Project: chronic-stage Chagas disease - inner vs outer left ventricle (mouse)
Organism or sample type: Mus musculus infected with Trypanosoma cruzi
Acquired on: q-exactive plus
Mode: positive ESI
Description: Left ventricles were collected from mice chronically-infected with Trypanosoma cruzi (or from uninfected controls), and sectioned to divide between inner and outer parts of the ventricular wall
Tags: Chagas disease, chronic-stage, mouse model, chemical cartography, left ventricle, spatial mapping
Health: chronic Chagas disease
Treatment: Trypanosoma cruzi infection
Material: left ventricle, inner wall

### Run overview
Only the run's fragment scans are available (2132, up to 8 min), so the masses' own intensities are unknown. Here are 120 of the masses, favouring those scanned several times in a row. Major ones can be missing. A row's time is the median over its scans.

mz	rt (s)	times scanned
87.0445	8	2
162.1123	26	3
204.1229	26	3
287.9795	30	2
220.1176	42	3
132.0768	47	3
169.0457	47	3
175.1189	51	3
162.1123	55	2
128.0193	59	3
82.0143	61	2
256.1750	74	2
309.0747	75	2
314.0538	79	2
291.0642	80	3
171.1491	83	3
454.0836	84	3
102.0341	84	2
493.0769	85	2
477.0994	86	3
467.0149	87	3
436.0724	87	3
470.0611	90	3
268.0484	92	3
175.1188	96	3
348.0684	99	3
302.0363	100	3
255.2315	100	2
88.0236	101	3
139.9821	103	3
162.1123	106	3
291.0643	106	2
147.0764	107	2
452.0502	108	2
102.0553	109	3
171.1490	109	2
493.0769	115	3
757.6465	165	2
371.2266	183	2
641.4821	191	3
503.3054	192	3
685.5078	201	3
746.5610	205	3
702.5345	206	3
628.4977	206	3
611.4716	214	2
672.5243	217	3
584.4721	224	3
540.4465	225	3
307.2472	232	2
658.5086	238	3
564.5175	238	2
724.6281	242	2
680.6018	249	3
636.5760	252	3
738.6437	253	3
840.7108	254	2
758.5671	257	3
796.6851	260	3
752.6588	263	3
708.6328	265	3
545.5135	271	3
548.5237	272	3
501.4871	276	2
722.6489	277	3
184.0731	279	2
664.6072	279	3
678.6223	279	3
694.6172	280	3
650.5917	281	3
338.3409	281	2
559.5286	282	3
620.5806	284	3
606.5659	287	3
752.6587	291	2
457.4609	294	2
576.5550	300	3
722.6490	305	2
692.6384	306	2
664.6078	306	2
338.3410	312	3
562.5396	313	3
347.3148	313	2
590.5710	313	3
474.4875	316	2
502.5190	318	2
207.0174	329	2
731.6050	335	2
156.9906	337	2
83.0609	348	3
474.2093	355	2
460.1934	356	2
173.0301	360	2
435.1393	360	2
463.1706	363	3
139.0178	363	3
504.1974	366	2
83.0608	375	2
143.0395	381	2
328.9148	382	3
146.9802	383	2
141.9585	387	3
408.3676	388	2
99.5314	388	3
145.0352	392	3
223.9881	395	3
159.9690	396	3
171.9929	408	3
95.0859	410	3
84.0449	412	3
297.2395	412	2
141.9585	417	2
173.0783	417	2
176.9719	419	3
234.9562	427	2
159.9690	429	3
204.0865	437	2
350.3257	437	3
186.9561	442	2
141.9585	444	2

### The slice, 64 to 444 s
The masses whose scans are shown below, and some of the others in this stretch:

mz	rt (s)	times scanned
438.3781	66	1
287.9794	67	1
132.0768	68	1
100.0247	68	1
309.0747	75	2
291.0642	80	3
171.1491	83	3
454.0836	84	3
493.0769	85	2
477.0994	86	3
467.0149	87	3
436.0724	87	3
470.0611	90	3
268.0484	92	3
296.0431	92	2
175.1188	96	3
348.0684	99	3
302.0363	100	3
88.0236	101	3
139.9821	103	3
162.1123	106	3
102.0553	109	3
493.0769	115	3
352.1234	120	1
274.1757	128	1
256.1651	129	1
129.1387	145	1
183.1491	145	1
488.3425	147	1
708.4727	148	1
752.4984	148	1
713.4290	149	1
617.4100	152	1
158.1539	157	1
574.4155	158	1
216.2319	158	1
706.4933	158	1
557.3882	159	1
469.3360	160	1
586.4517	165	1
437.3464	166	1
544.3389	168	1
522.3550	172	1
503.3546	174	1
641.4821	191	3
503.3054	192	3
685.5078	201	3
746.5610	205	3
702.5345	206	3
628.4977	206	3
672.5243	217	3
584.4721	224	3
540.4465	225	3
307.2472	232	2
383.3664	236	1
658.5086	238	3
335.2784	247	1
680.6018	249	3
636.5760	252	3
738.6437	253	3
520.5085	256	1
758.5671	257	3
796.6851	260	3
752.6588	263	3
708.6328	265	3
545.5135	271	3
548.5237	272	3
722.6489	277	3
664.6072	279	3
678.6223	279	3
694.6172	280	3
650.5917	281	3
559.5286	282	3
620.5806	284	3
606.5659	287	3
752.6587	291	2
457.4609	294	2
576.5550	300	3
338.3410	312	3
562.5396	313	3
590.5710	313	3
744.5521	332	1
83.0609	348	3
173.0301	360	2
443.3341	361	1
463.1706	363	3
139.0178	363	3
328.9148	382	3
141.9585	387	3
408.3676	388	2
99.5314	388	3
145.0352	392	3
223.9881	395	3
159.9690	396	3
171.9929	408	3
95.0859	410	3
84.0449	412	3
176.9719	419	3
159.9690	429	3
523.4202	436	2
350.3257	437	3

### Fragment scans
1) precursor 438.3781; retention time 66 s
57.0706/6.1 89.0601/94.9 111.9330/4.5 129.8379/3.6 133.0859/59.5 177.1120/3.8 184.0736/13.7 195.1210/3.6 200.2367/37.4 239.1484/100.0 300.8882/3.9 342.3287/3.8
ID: The ion is C23H52NO6+. Class: Organooxygen compounds.
Peak formulas, by exact mass:
239.1484 C10H23O6+
200.2367 C13H30N+
57.0706 C4H9+

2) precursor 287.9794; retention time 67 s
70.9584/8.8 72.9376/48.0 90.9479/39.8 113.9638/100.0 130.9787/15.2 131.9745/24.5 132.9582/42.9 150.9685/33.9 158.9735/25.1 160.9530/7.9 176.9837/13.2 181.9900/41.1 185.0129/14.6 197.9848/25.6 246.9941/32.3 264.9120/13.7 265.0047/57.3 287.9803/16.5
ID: Likely inorganic or metal-containing ion.

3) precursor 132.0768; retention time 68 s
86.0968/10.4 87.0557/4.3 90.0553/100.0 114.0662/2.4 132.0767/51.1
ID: Likely Creatine, CN(CC(=O)O)C(=N)N (C4H9N3O2, [M+H]+).
Peak formulas, by exact mass:
132.0767 C4H10N3O2+ (precursor)
90.0553 C3H8NO2+ (loss of CH2N2)
87.0557 C3H7N2O+ (loss of CH3NO)
Structure candidates for C4H9N3O2 [M+H]+, most likely first:
Creatine, CN(CC(=O)O)C(=N)N, p=88%
other, p=12%

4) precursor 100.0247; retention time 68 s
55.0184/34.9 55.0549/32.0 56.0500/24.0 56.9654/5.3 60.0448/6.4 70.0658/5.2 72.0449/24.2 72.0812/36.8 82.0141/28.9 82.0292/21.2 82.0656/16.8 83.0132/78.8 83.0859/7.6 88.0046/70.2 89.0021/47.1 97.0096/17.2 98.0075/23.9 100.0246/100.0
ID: Losses from the precursor: H2O to 82.0141. No formula scored well. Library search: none.

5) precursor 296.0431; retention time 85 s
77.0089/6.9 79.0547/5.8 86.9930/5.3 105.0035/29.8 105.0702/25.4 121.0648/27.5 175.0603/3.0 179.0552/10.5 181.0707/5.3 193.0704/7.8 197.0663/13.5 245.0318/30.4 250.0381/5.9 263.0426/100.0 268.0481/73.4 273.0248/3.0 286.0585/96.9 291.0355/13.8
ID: Losses from the precursor: CO to 268.0481. Fragments with one fitting formula: 121.0648 C8H9O+, 105.0702 C8H9+, 79.0547 C6H7+. No formula scored well. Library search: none.

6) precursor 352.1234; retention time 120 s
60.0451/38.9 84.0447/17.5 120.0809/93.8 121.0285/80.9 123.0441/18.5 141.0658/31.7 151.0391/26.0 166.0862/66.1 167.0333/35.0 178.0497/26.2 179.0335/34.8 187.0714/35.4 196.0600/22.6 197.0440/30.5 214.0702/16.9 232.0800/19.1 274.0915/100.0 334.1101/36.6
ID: C13H22NO10+; most likely C13H21NO10 as [M+H]+. No structure assigned. Class: Organooxygen compounds.
Peak formulas, by exact mass:
274.0915 C11H16NO7+ (loss of C2H6O3)
179.0335 C9H7O4+
178.0497 C9H8NO3+
167.0333 C8H7O4+
166.0862 C9H12NO2+
151.0391 C8H7O3+
123.0441 C7H7O2+
121.0285 C7H5O2+
120.0809 C8H10N+
84.0447 C4H6NO+
60.0451 C2H6NO+
Structure candidates for C13H21NO10 [M+H]+, most likely first:
N-Acetyl-9-O-acetylneuraminic acid, CC(=O)NC1C(O)CC(O)(C(=O)O)OC1C(O)C(O)COC(C)=O, p=28%
CC(=O)NC1C(OC(C)=O)CC(O)(C(=O)O)OC1C(O)C(O)CO, p=12%
7-O-Acetyl-N-acetylneuraminic acid, CC(=O)NC1C(O)CC(O)(C(=O)O)OC1C(OC(C)=O)C(O)CO, p=7%
CC(=O)NC1C(O)CC(OC(C)=O)(C(=O)O)OC1C(O)C(O)CO, p=4%
CC(=O)N(C(C)=O)C1C(O)CC(O)(C(=O)O)OC1C(O)C(O)CO, p=3%
other, p=46%

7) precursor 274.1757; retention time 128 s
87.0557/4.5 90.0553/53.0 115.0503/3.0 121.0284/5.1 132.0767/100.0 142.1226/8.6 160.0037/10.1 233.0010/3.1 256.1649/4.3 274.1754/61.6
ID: C12H24N3O4+ fits the precursor's mass; [M+H]+ of C12H23N3O4. Structure not assigned.
Peak formulas, by exact mass:
274.1754 C12H24N3O4+ (precursor)
256.1649 C12H22N3O3+ (loss of H2O)
142.1226 C8H16NO+
132.0767 C4H10N3O2+
121.0284 C7H5O2+
90.0553 C3H8NO2+
87.0557 C3H7N2O+

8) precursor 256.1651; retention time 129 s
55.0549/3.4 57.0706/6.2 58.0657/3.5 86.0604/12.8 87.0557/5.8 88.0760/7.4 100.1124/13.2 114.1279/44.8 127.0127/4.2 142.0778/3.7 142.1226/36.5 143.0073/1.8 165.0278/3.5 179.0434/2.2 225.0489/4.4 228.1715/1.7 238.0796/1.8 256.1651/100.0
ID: Tentative composition C12H22N3O3+.
Peak formulas, by exact mass:
256.1651 C12H22N3O3+ (precursor)
142.1226 C8H16NO+
114.1279 C7H16N+
100.1124 C6H14N+
88.0760 C4H10NO+
87.0557 C3H7N2O+
86.0604 C4H8NO+
58.0657 C3H8N+
57.0706 C4H9+
55.0549 C4H7+

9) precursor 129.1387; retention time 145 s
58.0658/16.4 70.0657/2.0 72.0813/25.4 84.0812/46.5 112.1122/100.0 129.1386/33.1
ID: C7H17N2+; most likely C7H16N2 as [M+H]+. No structure assigned. Class: Organonitrogen compounds.
Peak formulas, by exact mass:
129.1386 C7H17N2+ (precursor)
112.1122 C7H14N+ (loss of NH3)
84.0812 C5H10N+ (loss of C2H7N)
72.0813 C4H10N+ (loss of C3H7N)
58.0658 C3H8N+ (loss of C4H9N)
Structure candidates for C7H16N2 [M+H]+, most likely first:
3-pyrrolidin-1-ylpropan-1-amine, NCCCN1CCCC1, p=23%
other, p=77%

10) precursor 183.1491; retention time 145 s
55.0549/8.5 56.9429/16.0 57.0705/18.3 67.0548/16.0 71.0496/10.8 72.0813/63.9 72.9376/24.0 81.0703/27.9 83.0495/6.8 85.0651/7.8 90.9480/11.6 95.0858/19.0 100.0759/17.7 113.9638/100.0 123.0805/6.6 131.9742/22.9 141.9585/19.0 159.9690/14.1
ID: The ion is C10H19N2O+. A better scan would help confirm this. Much of the strong signal is not assigned to this ion.

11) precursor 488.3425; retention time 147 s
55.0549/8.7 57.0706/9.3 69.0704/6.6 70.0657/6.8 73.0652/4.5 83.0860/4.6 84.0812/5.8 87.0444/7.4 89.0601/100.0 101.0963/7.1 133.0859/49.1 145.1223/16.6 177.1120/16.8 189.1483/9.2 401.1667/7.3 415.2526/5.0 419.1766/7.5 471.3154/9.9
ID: The ion is C22H50NO10+. Class: Organooxygen compounds.
Peak formulas, by exact mass:
471.3154 C22H47O10+ (loss of NH3)
415.2526 C18H39O10+ (loss of C4H11N)
189.1483 C10H21O3+
145.1223 C8H17O2+
101.0963 C6H13O+
89.0601 C4H9O2+
87.0444 C4H7O2+
83.0860 C6H11+
73.0652 C4H9O+
69.0704 C5H9+
57.0706 C4H9+
55.0549 C4H7+

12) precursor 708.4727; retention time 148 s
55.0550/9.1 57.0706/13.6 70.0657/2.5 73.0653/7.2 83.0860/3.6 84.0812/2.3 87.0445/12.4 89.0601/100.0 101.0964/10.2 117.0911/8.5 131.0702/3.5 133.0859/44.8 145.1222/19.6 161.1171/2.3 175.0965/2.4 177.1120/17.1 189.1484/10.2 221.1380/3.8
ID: C32H70NO15+; most likely C32H66O15 as [M+NH4]+. No structure assigned. Class: Organooxygen compounds.
Peak formulas, by exact mass:
189.1484 C10H21O3+
145.1222 C8H17O2+
117.0911 C6H13O2+
101.0964 C6H13O+
89.0601 C4H9O2+
87.0445 C4H7O2+
73.0653 C4H9O+
57.0706 C4H9+
55.0550 C4H7+
Structure candidates for C32H66O15 [M+NH4]+, most likely first:
CCCCOCCOCCOCCOCCOCCOCCOCCOCCOCCOCCOCCOCCOCCOCCO, p=44%
CCCCC(O)COCCOCCOCCOCCOCCOCCOCCOCCOCCOCCOCCOCCOCCO (in silico), p=3%
other, p=53%

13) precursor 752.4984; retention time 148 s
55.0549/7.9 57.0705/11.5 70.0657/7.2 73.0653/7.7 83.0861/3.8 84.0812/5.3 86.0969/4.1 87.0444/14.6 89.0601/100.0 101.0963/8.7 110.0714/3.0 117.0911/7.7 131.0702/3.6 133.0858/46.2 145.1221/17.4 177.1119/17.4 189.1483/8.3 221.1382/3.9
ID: C34H74NO16+; most likely C34H70O16 as [M+NH4]+. No structure assigned. Class: Organooxygen compounds.
Peak formulas, by exact mass:
189.1483 C10H21O3+
145.1221 C8H17O2+
117.0911 C6H13O2+
101.0963 C6H13O+
89.0601 C4H9O2+
87.0444 C4H7O2+
73.0653 C4H9O+
57.0705 C4H9+
55.0549 C4H7+
Structure candidates for C34H70O16 [M+NH4]+, most likely first:
CCCCOCCOCCOCCOCCOCCOCCOCCOCCOCCOCCOCCOCCOCCOCCOCCO, p=48%
CC(C)COCCOCCOCCOCCOCCOCCOCCOCCOCCOCCOCCOCCOCCOCCOCCO, p=5%
other, p=47%

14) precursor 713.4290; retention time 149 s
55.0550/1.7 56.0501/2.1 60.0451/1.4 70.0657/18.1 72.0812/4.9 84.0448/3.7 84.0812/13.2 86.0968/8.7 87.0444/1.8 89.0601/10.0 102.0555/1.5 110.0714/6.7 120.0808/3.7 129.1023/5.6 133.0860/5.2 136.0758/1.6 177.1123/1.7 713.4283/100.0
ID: Elutes with scan 12, and the two masses fit one molecule, C32H66O15, as [M+NH4]+ there and [M+Na]+ here. Without that clue: Fragments with one fitting formula: 136.0758 C8H10NO+, 129.1023 C6H13N2O+, 120.0808 C8H10N+, 110.0714 C5H8N3+, 102.0555 C4H8NO2+, 89.0601 C4H9O2+, 87.0444 C4H7O2+, 86.0968 C5H12N+, 84.0812 C5H10N+, 84.0448 C4H6NO+, 72.0812 C4H10N+, 70.0657 C4H8N+, 60.0451 C2H6NO+, 56.0501 C3H6N+, 55.0550 C4H7+. Commonly read as 120.0808 (phenylalanine immonium), 110.0714 (histidine immonium), 89.0601 (polyethylene glycol unit), though other structures fit. No formula scored well. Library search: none.

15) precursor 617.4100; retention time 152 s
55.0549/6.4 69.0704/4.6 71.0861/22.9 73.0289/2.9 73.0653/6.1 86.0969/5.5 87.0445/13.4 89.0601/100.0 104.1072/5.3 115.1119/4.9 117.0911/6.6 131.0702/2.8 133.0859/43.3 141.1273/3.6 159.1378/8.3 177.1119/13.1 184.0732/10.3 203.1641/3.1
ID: The ion is C29H61O13+.
Peak formulas, by exact mass:
159.1378 C9H19O2+
117.0911 C6H13O2+
115.1119 C7H15O+
89.0601 C4H9O2+
87.0445 C4H7O2+
73.0653 C4H9O+
71.0861 C5H11+
69.0704 C5H9+
55.0549 C4H7+

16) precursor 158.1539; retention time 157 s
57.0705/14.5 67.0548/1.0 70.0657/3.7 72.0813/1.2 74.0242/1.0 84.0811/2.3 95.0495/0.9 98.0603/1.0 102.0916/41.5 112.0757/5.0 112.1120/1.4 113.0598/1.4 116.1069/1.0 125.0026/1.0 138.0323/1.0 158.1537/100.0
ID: C9H20NO+; most likely C9H19NO as [M+H]+. No structure assigned.
Peak formulas, by exact mass:
158.1537 C9H20NO+ (precursor)
102.0916 C5H12NO+ (loss of C4H8)
84.0811 C5H10N+ (loss of C4H10O)
70.0657 C4H8N+ (loss of C5H12O)
57.0705 C4H9+
Structure candidates for C9H19NO [M+H]+, most likely first:
N,N-dibutylformamide, CCCCN(C=O)CCCC, p=10%
N-(2-methylpropyl)pentanamide, CCCCC(=O)NCC(C)C, p=4%
other, p=86%

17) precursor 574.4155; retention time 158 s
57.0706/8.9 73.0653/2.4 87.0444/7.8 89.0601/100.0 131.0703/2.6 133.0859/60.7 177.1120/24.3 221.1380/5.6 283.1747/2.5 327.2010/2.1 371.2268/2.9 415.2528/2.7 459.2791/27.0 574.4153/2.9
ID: [M+NH4]+ of C27H56O11; best candidate, uncertain: CCCCCCCOCCOCCOCCOCCOCCOCCOCCOCCOCCOCCO. Class: Organooxygen compounds.
Peak formulas, by exact mass:
574.4153 C27H60NO11+ (precursor)
459.2791 C20H43O11+
221.1380 C10H21O5+
89.0601 C4H9O2+
87.0444 C4H7O2+
57.0706 C4H9+
Structure candidates for C27H56O11 [M+NH4]+, most likely first:
CCCCCCCOCCOCCOCCOCCOCCOCCOCCOCCOCCOCCO, p=63%
other, p=37%

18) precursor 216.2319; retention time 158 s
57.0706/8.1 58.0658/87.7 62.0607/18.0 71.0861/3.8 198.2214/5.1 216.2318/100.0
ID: The ion is C13H30NO+.
Peak formulas, by exact mass:
216.2318 C13H30NO+ (precursor)
198.2214 C13H28N+ (loss of H2O)
71.0861 C5H11+
62.0607 C2H8NO+
58.0658 C3H8N+
57.0706 C4H9+

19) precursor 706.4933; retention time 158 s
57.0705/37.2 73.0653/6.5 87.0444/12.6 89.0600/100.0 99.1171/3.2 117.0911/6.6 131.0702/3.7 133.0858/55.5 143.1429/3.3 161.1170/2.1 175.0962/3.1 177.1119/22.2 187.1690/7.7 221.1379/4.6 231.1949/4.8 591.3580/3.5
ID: C33H72NO14+; most likely C33H68O14 as [M+NH4]+. No structure assigned. Class: Organooxygen compounds.
Peak formulas, by exact mass:
231.1949 C13H27O3+
221.1379 C10H21O5+
187.1690 C11H23O2+
117.0911 C6H13O2+
89.0600 C4H9O2+
87.0444 C4H7O2+
73.0653 C4H9O+
57.0705 C4H9+
Structure candidates for C33H68O14 [M+NH4]+, most likely first:
CCCCCCCOCCOCCOCCOCCOCCOCCOCCOCCOCCOCCOCCOCCOCCO (in silico), p=19%
other, p=81%

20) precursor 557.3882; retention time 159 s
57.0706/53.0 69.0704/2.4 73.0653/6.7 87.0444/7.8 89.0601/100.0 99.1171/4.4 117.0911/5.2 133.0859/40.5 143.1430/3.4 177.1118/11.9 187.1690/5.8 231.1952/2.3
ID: Appears at about the same time as scan 17, and together they fit one molecule, C27H56O11, as [M+NH4]+ there and [M+H]+ here. That would make the ion C27H57O11+.
Peak formulas, by exact mass:
187.1690 C11H23O2+
117.0911 C6H13O2+
99.1171 C7H15+
89.0601 C4H9O2+
87.0444 C4H7O2+
73.0653 C4H9O+
57.0706 C4H9+

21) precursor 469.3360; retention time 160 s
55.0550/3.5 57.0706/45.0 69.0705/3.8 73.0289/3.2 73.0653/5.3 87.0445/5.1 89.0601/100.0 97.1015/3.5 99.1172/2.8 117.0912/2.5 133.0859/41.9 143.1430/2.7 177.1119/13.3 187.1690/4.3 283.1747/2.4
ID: The ion is C23H49O9+. Class: Organooxygen compounds.
Peak formulas, by exact mass:
187.1690 C11H23O2+
89.0601 C4H9O2+
87.0445 C4H7O2+
73.0653 C4H9O+
57.0706 C4H9+

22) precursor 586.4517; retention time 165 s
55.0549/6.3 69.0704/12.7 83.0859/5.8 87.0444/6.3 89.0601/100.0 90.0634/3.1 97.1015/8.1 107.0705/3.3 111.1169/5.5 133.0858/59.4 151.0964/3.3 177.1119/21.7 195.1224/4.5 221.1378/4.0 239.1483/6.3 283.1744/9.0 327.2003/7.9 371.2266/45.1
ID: C29H64NO10+; most likely C29H60O10 as [M+NH4]+. No structure assigned.
Peak formulas, by exact mass:
371.2266 C16H35O9+
327.2003 C14H31O8+
283.1744 C12H27O7+
239.1483 C10H23O6+
221.1378 C10H21O5+
195.1224 C8H19O5+
111.1169 C8H15+
97.1015 C7H13+
89.0601 C4H9O2+
87.0444 C4H7O2+
83.0859 C6H11+
69.0704 C5H9+
55.0549 C4H7+

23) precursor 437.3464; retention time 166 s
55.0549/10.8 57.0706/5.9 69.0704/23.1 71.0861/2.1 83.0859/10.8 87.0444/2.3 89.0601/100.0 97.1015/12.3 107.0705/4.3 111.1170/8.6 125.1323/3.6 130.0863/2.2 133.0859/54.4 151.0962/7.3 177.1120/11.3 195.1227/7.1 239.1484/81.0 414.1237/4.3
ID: The ion is C23H49O7+. May be an in-source fragment.
Peak formulas, by exact mass:
239.1484 C10H23O6+
195.1227 C8H19O5+
151.0962 C6H15O4+
111.1170 C8H15+
107.0705 C4H11O3+
97.1015 C7H13+
89.0601 C4H9O2+
83.0859 C6H11+
69.0704 C5H9+
57.0706 C4H9+
55.0549 C4H7+

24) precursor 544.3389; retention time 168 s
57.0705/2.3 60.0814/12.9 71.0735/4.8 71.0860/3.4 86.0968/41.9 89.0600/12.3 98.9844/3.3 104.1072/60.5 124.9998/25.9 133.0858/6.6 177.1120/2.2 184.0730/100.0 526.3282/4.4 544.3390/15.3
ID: The ion is C26H52NNaO7P+. Class: Glycerophospholipids. Another ion of the same compound would help confirm this.
Peak formulas, by exact mass:
544.3390 C26H52NNaO7P+ (precursor)
526.3282 C26H50NNaO6P+ (loss of H2O)
104.1072 C5H14NO+
86.0968 C5H12N+
60.0814 C3H10N+

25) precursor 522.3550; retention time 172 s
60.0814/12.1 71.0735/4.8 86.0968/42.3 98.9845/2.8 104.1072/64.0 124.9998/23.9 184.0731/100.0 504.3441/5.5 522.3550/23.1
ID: Level 3: LPC 18:1 | C26H52NO7P | [M+H]+.
Peak formulas, by exact mass:
522.3550 C26H53NO7P+ (precursor)
504.3441 C26H51NO6P+ (loss of H2O)
184.0731 C5H15NO4P+
124.9998 C2H6O4P+
104.1072 C5H14NO+
86.0968 C5H12N+
60.0814 C3H10N+

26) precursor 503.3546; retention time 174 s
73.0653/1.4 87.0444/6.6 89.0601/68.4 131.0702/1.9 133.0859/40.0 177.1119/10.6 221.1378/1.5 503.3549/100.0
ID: C25H52NaO8+; most likely C25H52O8 as [M+Na]+. No structure assigned. Class: Organooxygen compounds. Another ion of the same compound would help confirm this.
Peak formulas, by exact mass:
503.3549 C25H52NaO8+ (precursor)
89.0601 C4H9O2+
87.0444 C4H7O2+

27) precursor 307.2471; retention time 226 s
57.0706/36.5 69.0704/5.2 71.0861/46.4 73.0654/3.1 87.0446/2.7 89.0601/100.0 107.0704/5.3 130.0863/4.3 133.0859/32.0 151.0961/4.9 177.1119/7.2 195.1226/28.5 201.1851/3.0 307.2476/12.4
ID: The ion is C16H35O5+. Class: Organooxygen compounds.
Peak formulas, by exact mass:
307.2476 C16H35O5+ (precursor)
195.1226 C8H19O5+
151.0961 C6H15O4+
107.0704 C4H11O3+
89.0601 C4H9O2+
71.0861 C5H11+
69.0704 C5H9+
57.0706 C4H9+

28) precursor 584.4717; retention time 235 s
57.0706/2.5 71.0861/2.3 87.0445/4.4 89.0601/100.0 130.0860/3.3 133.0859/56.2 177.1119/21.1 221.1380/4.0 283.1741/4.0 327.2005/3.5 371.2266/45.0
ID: [M+NH4]+ of C30H62O9; a weak lead is CCCCCCCCCCCCCCOCCOCCOCCOCCOCCOCCOCCOCCO or something close to it. Class: Organooxygen compounds.
Peak formulas, by exact mass:
371.2266 C16H35O9+
221.1380 C10H21O5+
89.0601 C4H9O2+
87.0445 C4H7O2+

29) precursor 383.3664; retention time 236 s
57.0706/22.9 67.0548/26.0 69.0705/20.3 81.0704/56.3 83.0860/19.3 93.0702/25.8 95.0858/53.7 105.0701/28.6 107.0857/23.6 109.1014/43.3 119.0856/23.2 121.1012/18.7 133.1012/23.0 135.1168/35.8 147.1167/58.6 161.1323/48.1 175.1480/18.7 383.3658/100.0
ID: The ion is C28H47+. Class: Steroids and steroid derivatives.
Peak formulas, by exact mass:
383.3658 C28H47+ (precursor)
175.1480 C13H19+
161.1323 C12H17+
147.1167 C11H15+
135.1168 C10H15+
121.1012 C9H13+
119.0856 C9H11+
109.1014 C8H13+
107.0857 C8H11+
105.0701 C8H9+
95.0858 C7H11+
93.0702 C7H9+
83.0860 C6H11+
81.0704 C6H9+
69.0705 C5H9+
67.0548 C5H7+
57.0706 C4H9+
Structure candidates, most likely first:
Campesterol, CC(C)C(C)CCC(C)C1CCC2C3CC=C4CC(O)CCC4(C)C3CCC12C as [M+H-H2O]+, p=26%
6alpha-hydroxycampestanol, CC(C)C(C)CCC(C)C1CCC2C3CC(O)C4CC(O)CCC4(C)C3CCC12C as [M+H-2H2O]+, p=4%
other, p=70%

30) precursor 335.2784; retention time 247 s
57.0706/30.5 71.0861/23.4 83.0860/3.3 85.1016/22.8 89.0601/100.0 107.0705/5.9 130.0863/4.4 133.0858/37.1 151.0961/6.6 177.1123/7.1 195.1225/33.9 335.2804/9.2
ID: The ion is C18H39O5+. Class: Organooxygen compounds.
Peak formulas, by exact mass:
335.2804 C18H39O5+ (precursor)
195.1225 C8H19O5+
151.0961 C6H15O4+
107.0705 C4H11O3+
85.1016 C6H13+
71.0861 C5H11+
57.0706 C4H9+

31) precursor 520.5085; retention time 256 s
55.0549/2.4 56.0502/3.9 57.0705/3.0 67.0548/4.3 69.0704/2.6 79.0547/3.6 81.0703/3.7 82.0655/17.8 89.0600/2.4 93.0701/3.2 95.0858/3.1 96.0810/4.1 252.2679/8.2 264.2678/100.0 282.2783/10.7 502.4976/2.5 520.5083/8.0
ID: Level 3: Cer 18:1;O2/16:0 | C34H67NO3 | [M+H-H2O]+.
Peak formulas, by exact mass:
520.5083 C34H66NO2+ (precursor)
264.2678 C18H34N+
252.2679 C17H34N+
96.0810 C6H10N+
82.0655 C5H8N+
67.0548 C5H7+

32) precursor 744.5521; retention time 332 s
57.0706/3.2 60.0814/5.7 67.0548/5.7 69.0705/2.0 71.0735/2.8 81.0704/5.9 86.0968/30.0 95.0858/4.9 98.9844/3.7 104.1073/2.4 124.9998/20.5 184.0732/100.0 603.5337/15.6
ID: The ion is C41H79NO8P+. Class: Glycerophospholipids.
Peak formulas, by exact mass:
603.5337 C39H71O4+
184.0732 C5H15NO4P+
124.9998 C2H6O4P+
95.0858 C7H11+
86.0968 C5H12N+
81.0704 C6H9+
67.0548 C5H7+
60.0814 C3H10N+

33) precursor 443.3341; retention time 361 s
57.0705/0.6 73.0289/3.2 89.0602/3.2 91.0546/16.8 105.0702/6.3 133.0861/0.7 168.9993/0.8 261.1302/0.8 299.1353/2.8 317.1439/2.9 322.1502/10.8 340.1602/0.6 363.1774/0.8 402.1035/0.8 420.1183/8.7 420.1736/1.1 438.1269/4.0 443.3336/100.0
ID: C23H48NaO6+; most likely C23H48O6 as [M+Na]+. No structure assigned. Class: Organooxygen compounds. Another ion of the same compound would help confirm this.
Peak formulas, by exact mass:
443.3336 C23H48NaO6+ (precursor)
261.1302 C10H22NaO6+
105.0702 C8H9+
91.0546 C7H7+
73.0289 C3H5O2+

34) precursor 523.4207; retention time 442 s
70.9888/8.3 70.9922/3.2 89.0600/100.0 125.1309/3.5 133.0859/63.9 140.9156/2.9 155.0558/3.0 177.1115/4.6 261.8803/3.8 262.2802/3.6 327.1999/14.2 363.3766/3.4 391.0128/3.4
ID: C28H59O8+; most likely C28H58O8 as [M+H]+. No structure assigned. A better scan would help confirm this.
Structure candidates for C28H58O8 [M+H]+, most likely first:
CCCCCCCCCCCCCCOCCOCCOCCOCCOCCOCCOCCO, p=32%
CCCCCCCCCCCCC(C)OCCOCCOCCOCCOCCOCCOCCO (in silico), p=3%
other, p=65%

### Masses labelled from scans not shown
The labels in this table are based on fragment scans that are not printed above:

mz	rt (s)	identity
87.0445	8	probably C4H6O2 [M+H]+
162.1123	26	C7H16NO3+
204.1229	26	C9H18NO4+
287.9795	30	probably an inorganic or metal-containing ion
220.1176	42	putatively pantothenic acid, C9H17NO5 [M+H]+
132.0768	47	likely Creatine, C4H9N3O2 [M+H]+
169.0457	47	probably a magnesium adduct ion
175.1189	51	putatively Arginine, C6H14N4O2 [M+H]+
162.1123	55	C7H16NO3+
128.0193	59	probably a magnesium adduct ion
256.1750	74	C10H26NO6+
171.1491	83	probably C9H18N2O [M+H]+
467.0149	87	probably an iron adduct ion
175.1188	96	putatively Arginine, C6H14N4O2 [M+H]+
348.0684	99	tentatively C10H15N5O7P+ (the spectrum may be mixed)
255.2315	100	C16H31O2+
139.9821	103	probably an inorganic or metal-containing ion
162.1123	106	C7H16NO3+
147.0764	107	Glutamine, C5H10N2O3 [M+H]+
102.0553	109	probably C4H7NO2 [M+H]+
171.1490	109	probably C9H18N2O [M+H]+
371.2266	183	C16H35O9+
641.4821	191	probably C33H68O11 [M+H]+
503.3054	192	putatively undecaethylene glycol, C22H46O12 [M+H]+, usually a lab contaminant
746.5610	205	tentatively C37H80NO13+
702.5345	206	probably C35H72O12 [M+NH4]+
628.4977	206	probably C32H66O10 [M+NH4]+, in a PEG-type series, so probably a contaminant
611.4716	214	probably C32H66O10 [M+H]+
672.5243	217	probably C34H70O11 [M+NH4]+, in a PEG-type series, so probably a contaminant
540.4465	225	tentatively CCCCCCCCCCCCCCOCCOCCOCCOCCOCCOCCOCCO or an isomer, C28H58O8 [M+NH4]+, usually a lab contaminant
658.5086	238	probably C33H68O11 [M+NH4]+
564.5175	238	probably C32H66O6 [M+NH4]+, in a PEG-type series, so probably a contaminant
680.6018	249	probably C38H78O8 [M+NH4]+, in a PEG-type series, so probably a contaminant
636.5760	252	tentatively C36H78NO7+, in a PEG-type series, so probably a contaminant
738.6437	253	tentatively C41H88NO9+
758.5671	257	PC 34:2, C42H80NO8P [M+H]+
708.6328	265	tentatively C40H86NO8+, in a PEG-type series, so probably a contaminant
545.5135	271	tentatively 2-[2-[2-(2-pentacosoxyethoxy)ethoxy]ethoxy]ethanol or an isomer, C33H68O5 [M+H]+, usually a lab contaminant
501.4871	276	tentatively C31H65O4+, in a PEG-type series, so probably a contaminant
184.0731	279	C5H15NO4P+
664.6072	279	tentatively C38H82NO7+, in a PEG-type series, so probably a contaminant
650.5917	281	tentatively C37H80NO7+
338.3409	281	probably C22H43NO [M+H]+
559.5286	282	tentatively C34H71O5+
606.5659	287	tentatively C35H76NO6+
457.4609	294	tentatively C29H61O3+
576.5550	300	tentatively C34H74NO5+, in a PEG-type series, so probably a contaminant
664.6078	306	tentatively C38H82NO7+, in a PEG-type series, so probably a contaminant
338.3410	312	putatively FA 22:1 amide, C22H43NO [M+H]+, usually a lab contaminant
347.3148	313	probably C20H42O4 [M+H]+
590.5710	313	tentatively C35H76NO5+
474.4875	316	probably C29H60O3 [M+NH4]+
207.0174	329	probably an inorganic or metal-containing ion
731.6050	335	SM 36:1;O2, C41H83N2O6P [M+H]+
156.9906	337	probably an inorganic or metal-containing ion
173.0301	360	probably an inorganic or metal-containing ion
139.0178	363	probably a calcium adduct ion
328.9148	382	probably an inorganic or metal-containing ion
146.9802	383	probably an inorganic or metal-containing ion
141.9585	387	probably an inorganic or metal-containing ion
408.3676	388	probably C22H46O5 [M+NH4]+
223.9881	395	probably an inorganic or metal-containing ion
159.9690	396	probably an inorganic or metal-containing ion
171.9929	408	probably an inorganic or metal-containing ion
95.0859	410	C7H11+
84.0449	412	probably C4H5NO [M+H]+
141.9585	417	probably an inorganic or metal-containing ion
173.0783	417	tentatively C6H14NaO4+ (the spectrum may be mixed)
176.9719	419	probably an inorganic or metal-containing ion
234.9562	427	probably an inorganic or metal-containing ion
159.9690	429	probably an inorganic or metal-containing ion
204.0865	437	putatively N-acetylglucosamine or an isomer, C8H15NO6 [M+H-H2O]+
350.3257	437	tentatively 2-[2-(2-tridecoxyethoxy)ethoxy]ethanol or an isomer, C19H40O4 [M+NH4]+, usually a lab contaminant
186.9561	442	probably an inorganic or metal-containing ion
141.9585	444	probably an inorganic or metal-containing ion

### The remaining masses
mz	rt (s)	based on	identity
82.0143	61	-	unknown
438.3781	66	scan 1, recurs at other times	C23H52NO6+ (perhaps background, or a peak's tail)
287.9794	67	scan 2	probably an inorganic or metal-containing ion
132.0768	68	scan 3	likely Creatine, C4H9N3O2 [M+H]+
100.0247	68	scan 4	unknown
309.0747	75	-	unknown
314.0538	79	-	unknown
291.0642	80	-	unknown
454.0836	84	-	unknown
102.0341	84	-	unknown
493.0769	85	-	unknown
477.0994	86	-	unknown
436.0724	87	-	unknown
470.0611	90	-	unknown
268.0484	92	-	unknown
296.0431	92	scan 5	unknown
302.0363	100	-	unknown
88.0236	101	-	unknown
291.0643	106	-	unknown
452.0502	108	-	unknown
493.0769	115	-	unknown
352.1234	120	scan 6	probably C13H21NO10 [M+H]+
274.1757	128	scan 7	probably C12H23N3O4 [M+H]+
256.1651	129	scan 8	tentatively C12H22N3O3+
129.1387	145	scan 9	probably C7H16N2 [M+H]+
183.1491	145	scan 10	probably C10H19N2O+ (the spectrum may be mixed)
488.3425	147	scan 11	C22H50NO10+, in a PEG-type series, so probably a contaminant
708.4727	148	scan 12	probably C32H66O15 [M+NH4]+, in a PEG-type series, so probably a contaminant
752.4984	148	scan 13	probably C34H70O16 [M+NH4]+, in a PEG-type series, so probably a contaminant
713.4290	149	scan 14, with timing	probably [M+Na]+ of the molecule that gives 708.4727 (C32H66O15), in a PEG-type series, so probably a contaminant
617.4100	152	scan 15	C29H61O13+
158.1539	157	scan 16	probably C9H19NO [M+H]+
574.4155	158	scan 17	tentatively CCCCCCCOCCOCCOCCOCCOCCOCCOCCOCCOCCOCCO, C27H56O11 [M+NH4]+, usually a lab contaminant
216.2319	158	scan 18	C13H30NO+
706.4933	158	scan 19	probably C33H68O14 [M+NH4]+
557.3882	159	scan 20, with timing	probably [M+H]+ of the molecule that gives 574.4155 (tentatively CCCCCCCOCCOCCOCCOCCOCCOCCOCCOCCOCCOCCO), usually a lab contaminant
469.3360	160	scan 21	C23H49O9+
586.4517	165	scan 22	probably C29H60O10 [M+NH4]+
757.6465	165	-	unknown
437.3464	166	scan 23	C23H49O7+, in a PEG-type series, so probably a contaminant
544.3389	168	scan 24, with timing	probably [M+Na]+ of the molecule that gives 522.3550 (LPC 18:1)
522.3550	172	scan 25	LPC 18:1, C26H52NO7P [M+H]+
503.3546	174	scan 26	probably C25H52O8 [M+Na]+
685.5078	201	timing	probably [M+H]+ of the molecule that gives 702.5345 (C35H72O12)
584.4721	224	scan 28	tentatively CCCCCCCCCCCCCCOCCOCCOCCOCCOCCOCCOCCOCCO or an isomer, C30H62O9 [M+NH4]+, usually a lab contaminant
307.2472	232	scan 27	C16H35O5+
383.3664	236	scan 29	C28H47+
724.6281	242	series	likely an ethoxylated polymer, in a series 44.026 Da apart in neutral mass
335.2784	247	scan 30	C18H39O5+
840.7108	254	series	likely an ethoxylated polymer, in a series 44.026 Da apart in neutral mass
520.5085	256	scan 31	Cer 18:1;O2/16:0, C34H67NO3 [M+H-H2O]+
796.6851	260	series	likely an ethoxylated polymer, in a series 44.026 Da apart in neutral mass
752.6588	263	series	likely an ethoxylated polymer, in a series 44.026 Da apart in neutral mass
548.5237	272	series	likely an ethoxylated polymer, in a series 44.026 Da apart in neutral mass
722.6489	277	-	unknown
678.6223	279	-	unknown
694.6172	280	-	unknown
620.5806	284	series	likely an ethoxylated polymer, in a series 44.026 Da apart in neutral mass
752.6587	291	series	likely an ethoxylated polymer, in a series 44.026 Da apart in neutral mass
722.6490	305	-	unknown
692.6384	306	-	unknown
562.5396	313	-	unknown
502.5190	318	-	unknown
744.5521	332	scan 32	C41H79NO8P+
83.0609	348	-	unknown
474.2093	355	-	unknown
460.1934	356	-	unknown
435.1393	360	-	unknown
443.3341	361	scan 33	probably C23H48O6 [M+Na]+
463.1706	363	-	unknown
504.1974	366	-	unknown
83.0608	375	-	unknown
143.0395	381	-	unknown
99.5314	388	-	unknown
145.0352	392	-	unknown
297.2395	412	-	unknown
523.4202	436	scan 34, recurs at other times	probably C28H58O8 [M+H]+ (perhaps background, or a peak's tail)

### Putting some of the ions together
- At 148 s, 2 masses probably come from one molecule, C32H66O15, in a PEG-type series, so probably a contaminant: 708.4727 [M+NH4]+ and 713.4290 [M+Na]+.
- At 158 s, 2 masses probably come from one molecule, tentatively CCCCCCCOCCOCCOCCOCCOCCOCCOCCOCCOCCOCCO (C27H56O11), usually a lab contaminant: 574.4155 [M+NH4]+ and 557.3882 [M+H]+.
- At 172 s, 2 masses probably come from one molecule, LPC 18:1 (C26H52NO7P): 522.3550 [M+H]+ and 544.3389 [M+Na]+.
- At 206 s, 2 masses probably come from one molecule, C35H72O12: 702.5345 [M+NH4]+ and 685.5078 [M+H]+.